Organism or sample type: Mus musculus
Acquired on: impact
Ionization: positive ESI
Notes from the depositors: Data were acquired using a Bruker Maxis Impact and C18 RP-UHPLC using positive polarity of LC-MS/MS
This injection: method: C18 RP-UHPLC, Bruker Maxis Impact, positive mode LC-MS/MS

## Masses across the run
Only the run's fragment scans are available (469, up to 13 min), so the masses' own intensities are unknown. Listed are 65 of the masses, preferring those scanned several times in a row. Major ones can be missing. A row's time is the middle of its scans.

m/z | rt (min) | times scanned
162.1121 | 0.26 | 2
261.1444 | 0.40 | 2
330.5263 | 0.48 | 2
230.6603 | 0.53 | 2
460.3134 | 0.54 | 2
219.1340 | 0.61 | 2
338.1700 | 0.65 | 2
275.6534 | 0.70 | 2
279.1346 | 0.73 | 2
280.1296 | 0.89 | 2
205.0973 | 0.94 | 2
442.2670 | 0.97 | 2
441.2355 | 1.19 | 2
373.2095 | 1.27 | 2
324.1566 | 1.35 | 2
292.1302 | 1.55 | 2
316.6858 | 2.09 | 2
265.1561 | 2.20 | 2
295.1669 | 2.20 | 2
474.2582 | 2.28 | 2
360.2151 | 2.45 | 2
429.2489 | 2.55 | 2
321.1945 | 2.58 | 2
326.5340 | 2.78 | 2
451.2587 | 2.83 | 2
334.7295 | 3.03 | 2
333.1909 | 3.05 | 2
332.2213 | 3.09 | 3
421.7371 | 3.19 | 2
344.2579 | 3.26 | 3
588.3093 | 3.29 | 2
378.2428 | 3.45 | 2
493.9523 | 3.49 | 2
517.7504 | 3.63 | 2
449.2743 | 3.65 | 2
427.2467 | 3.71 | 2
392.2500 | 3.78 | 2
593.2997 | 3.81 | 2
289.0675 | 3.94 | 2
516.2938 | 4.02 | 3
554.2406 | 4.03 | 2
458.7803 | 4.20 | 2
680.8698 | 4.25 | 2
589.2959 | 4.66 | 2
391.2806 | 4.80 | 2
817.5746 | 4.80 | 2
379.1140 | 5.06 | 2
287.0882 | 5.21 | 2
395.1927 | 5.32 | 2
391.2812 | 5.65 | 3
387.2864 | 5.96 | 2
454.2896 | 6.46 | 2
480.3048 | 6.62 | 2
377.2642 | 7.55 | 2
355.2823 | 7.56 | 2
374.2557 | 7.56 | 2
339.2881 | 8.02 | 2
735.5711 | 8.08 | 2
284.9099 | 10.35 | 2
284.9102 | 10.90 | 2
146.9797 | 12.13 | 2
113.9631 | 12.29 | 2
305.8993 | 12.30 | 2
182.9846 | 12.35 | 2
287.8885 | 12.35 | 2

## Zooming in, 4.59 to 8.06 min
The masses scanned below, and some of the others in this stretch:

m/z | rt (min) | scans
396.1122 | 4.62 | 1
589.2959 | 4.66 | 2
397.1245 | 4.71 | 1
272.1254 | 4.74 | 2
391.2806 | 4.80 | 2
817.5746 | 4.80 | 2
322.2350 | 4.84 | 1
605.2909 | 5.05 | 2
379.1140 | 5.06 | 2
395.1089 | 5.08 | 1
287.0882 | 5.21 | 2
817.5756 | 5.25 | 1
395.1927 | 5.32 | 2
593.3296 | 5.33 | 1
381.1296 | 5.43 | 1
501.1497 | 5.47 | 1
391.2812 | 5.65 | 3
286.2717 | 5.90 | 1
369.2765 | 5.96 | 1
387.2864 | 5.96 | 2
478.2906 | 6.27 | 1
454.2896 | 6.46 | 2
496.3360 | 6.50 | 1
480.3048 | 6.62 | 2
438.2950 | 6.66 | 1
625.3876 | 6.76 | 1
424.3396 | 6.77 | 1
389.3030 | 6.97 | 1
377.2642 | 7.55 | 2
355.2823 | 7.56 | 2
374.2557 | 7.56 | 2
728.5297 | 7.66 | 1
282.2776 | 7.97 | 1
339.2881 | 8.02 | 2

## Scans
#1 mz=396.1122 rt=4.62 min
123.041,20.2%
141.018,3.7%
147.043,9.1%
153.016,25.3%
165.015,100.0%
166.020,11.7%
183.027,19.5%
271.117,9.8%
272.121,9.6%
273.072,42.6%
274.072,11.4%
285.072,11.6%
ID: Unassigned.

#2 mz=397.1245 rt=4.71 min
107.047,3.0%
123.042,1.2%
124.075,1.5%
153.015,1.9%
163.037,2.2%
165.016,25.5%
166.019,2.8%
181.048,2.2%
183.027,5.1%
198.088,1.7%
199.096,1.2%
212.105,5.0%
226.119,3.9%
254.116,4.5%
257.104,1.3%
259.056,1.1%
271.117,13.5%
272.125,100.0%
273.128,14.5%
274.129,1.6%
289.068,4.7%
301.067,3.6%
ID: Tentative formulas, best first: C14H25N2O9S+, score 0.11.

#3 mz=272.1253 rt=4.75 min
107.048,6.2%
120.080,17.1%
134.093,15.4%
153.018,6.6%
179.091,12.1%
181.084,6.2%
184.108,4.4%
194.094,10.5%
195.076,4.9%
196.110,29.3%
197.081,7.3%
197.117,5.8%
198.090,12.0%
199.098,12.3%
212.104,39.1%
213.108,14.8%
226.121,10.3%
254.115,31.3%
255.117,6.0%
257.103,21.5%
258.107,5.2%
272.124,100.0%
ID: The ion is C16H18NO3+.
Peak assignments:
  107.048 C7H7O+
  181.084 C10H13O3+
  194.094 C14H12N+
  196.110 C14H14N+
  198.090 C13H12NO+
  212.104 C14H14NO+
  226.121 C15H16NO+
  254.115 C16H16NO2+
  272.124 C16H18NO3+ precursor

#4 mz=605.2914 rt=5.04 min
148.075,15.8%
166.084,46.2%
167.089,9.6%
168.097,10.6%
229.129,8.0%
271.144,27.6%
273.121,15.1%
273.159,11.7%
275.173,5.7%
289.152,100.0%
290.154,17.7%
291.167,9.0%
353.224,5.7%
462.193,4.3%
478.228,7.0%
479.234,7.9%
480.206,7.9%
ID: C33H41N4O7+; most likely C33H40N4O7 as [M+H]+. No structure assigned. Likely class: Tetrapyrroles and derivatives.
Peak assignments:
  148.075 C9H10NO+
  166.084 C9H12NO2+
  168.097 C4H14N3O4+
  273.121 C15H17N2O3+
  275.173 C16H23N2O2+
  289.152 C16H21N2O3+
  291.167 C16H23N2O3+
  478.228 C27H32N3O5+
  479.234 C29H35O6+
  480.206 C26H30N3O6+

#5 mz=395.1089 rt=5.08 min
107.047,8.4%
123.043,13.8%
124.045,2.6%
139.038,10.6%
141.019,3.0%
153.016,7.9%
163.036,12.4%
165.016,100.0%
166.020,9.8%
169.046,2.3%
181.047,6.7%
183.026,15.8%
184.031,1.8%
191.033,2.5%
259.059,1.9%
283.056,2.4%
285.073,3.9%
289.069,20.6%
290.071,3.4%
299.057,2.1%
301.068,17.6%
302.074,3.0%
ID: Tentatively O=C1CC(c2ccc(O)c(O)c2)Oc2cc(O)c(Cc3ccccc3O)c(O)c21 or a related isomer (C22H18O7, [M+H]+). Likely class: Diarylheptanoids.
Structure candidates for C22H18O7 [M+H]+, most likely first:
  O=C1CC(c2ccc(O)c(O)c2)Oc2cc(O)c(Cc3ccccc3O)c(O)c21, p=38%
  none of these, p=62%
Peak assignments:
  107.047 C7H7O+
  123.043 C7H7O2+
  139.038 C7H7O3+
  153.016 C7H5O4+
  163.036 C9H7O3+
  165.016 C8H5O4+
  181.047 C9H9O4+
  183.026 C8H7O5+
  289.069 C15H13O6+
  301.068 C16H13O6+

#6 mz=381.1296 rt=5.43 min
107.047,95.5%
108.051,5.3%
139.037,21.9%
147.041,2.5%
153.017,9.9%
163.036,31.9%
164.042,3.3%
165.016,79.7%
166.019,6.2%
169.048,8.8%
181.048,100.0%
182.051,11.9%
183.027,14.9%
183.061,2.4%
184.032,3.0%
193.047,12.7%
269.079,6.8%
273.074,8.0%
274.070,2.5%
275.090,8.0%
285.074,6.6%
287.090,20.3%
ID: C22H21O6+; most likely C22H20O6 as [M+H]+. No structure assigned. Likely class: Diarylheptanoids.
Structure candidates for C22H20O6 [M+H]+, most likely first:
  O=C(CCc1ccc(O)cc1)c1c(O)cc(O)c(Cc2ccccc2O)c1O (in silico), p=17%
  CC(=O)c1c(O)c(Cc2ccccc2O)c(O)c(Cc2ccccc2O)c1O, p=4%
  none of these, p=79%
Peak assignments:
  107.047 C7H7O+
  139.037 C7H7O3+
  153.017 C7H5O4+
  163.036 C9H7O3+
  165.016 C8H5O4+
  169.048 C8H9O4+
  181.048 C9H9O4+
  183.027 C8H7O5+
  193.047 C10H9O4+
  269.079 C16H13O4+
  273.074 C15H13O5+
  275.090 C15H15O5+
  285.074 C16H13O5+
  287.090 C16H15O5+

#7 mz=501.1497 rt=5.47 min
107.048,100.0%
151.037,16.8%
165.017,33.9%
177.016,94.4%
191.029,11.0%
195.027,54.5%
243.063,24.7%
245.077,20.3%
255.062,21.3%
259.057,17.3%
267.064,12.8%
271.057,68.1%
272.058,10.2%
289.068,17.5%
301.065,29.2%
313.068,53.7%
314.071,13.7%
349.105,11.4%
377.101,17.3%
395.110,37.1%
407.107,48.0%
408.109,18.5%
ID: C29H25O8+; most likely C29H24O8 as [M+H]+. No structure assigned.
Structure candidates for C29H24O8 [M+H]+, most likely first:
  gericudranin D, O=C1c2c(O)c(Cc3ccc(O)cc3)c(O)c(Cc3ccc(O)cc3)c2OC(c2ccc(O)cc2)C1O, p=13%
  none of these, p=87%
Peak assignments:
  107.048 C7H7O+
  151.037 C8H7O3+
  165.017 C8H5O4+
  177.016 C9H5O4+
  195.027 C9H7O5+
  243.063 C14H11O4+
  245.077 C14H13O4+
  255.062 C15H11O4+
  259.057 C14H11O5+
  267.064 C16H11O4+
  271.057 C15H11O5+
  289.068 C15H13O6+
  301.065 C16H13O6+
  313.068 C17H13O6+
  349.105 C21H17O5+
  377.101 C22H17O6+
  395.110 C22H19O7+
  407.107 C23H19O7+

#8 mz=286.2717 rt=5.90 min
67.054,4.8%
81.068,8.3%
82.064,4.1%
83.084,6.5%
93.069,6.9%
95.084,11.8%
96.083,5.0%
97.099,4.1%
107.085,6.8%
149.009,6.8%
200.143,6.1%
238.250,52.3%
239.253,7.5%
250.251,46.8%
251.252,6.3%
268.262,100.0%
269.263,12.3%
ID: C17H36NO2+; most likely C17H35NO2 as [M+H]+. No structure assigned. Likely class: Organooxygen compounds.
Peak assignments:
  67.054 C5H7+
  81.068 C6H9+
  82.064 C5H8N+
  83.084 C6H11+
  93.069 C7H9+
  95.084 C7H11+
  107.085 C8H11+
  238.250 C16H32N+
  250.251 C17H32N+
  268.262 C17H34NO+

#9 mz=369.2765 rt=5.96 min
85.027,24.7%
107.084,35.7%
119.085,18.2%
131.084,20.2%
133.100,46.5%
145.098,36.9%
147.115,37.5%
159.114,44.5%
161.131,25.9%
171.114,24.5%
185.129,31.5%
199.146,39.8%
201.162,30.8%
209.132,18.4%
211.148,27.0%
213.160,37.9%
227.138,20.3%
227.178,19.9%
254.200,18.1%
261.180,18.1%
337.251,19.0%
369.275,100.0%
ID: The ion is C25H37O2+.
Peak assignments:
  85.027 C4H5O2+
  107.084 C8H11+
  119.085 C9H11+
  131.084 C10H11+
  133.100 C10H13+
  145.098 C11H13+
  147.115 C11H15+
  159.114 C12H15+
  161.131 C12H17+
  171.114 C13H15+
  185.129 C14H17+
  199.146 C15H19+
  201.162 C15H21+
  209.132 C16H17+
  211.148 C16H19+
  227.178 C17H23+
  337.251 C24H33O+
  369.275 C25H37O2+ precursor

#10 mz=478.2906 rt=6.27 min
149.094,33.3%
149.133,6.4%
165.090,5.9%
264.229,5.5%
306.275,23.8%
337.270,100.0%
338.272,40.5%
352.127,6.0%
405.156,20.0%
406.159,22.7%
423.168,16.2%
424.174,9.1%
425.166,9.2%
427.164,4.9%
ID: [M+H]+ of LPE 18:2, C23H44NO7P (rule-based lipid annotation).
Peak assignments:
  149.094 C10H13O+
  165.090 C10H13O2+
  264.229 C17H30NO+
  306.275 C20H36NO+
  337.270 C21H37O3+

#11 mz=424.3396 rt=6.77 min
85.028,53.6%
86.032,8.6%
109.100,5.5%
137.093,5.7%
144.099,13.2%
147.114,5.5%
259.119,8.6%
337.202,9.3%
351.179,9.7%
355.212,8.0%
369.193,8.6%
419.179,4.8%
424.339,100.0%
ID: The ion is C25H46NO4+. Likely class: Fatty Acyls.
Peak assignments:
  85.028 C4H5O2+
  109.100 C8H13+
  144.099 C7H14NO2+
  424.339 C25H46NO4+ precursor

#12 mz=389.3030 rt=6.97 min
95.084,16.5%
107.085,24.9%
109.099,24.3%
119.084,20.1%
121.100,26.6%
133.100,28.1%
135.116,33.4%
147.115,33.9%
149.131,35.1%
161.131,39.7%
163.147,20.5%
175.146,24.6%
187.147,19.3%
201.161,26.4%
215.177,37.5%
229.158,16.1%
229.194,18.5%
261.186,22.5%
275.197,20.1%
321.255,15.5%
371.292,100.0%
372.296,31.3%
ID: The ion is C25H41O3+. Likely class: Steroids and steroid derivatives.
Structure candidates for C25H42O4 [M+H-H2O]+, most likely first:
  Methyl Deoxycholate, COC(=O)CCC(C)C1CCC2C3CCC4CC(O)CCC4(C)C3CC(O)C12C, p=23%
  COC1CCC2(C)C(CCC3C2CC(O)C2(C)C(C(C)CCC(=O)O)CCC32)C1, p=3%
  none of these, p=74%
Peak assignments:
  95.084 C7H11+
  107.085 C8H11+
  109.099 C8H13+
  119.084 C9H11+
  121.100 C9H13+
  133.100 C10H13+
  135.116 C10H15+
  147.115 C11H15+
  149.131 C11H17+
  161.131 C12H17+
  163.147 C12H19+
  175.146 C13H19+
  187.147 C14H19+
  201.161 C15H21+
  215.177 C16H23+
  229.158 C16H21O+
  229.194 C17H25+
  275.197 C18H27O2+
  321.255 C24H33+
  371.292 C25H39O2+

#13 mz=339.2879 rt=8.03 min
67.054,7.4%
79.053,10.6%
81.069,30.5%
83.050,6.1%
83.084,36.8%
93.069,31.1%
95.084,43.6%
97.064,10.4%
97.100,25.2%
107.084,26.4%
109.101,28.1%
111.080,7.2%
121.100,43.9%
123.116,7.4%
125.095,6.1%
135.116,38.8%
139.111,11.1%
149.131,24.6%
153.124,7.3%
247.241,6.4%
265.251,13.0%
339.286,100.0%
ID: C21H39O3+; most likely C21H40O4 as [M+H-H2O]+. No structure assigned. Likely class: Glycerolipids.
Peak assignments:
  67.054 C5H7+
  79.053 C6H7+
  81.069 C6H9+
  83.050 C5H7O+
  83.084 C6H11+
  93.069 C7H9+
  95.084 C7H11+
  97.064 C6H9O+
  97.100 C7H13+
  107.084 C8H11+
  109.101 C8H13+
  111.080 C7H11O+
  121.100 C9H13+
  123.116 C9H15+
  125.095 C8H13O+
  135.116 C10H15+
  139.111 C9H15O+
  149.131 C11H17+
  247.241 C18H31+
  265.251 C18H33O+
  339.286 C21H39O3+ precursor

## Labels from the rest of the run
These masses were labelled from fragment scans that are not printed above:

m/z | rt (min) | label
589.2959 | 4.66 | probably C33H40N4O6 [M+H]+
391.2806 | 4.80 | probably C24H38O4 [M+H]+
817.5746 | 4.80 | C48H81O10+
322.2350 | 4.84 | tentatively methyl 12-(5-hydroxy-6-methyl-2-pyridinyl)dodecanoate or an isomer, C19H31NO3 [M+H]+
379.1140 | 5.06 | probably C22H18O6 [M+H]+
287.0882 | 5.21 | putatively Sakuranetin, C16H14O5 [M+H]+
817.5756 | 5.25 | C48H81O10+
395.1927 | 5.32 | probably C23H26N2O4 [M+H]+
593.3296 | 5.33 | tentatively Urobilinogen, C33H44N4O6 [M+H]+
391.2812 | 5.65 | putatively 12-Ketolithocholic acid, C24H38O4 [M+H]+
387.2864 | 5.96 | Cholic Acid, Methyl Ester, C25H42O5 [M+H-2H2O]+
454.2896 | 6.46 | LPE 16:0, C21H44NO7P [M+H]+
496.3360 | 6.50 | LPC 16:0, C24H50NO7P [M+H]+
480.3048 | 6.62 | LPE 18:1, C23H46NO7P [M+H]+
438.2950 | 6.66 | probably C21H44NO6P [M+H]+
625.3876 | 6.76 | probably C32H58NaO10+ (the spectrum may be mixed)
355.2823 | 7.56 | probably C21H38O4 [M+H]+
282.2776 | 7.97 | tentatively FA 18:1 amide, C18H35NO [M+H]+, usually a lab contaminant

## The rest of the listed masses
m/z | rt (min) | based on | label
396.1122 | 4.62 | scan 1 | no label
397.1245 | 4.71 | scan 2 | no label
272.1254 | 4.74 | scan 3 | C16H18NO3+
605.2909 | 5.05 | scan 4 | probably C33H40N4O7 [M+H]+
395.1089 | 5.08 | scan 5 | tentatively O=C1CC(c2ccc(O)c(O)c2)Oc2cc(O)c(Cc3ccccc3O)c(O)c21 or an isomer, C22H18O7 [M+H]+
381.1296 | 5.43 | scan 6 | probably C22H20O6 [M+H]+
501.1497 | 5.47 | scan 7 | probably C29H24O8 [M+H]+
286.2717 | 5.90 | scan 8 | probably C17H35NO2 [M+H]+
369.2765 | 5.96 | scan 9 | C25H37O2+
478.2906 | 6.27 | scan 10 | LPE 18:2, C23H44NO7P [M+H]+
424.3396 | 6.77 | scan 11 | C25H46NO4+
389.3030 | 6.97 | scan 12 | C25H41O3+
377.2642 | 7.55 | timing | probably [M+Na]+ of the molecule that gives 355.2823 (C21H38O4)
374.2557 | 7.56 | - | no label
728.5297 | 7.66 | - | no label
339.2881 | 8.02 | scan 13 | probably C21H40O4 [M+H-H2O]+

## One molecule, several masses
- At 7.56 min, 2 masses probably come from one molecule, C21H38O4: 355.2823 [M+H]+ and 377.2642 [M+Na]+.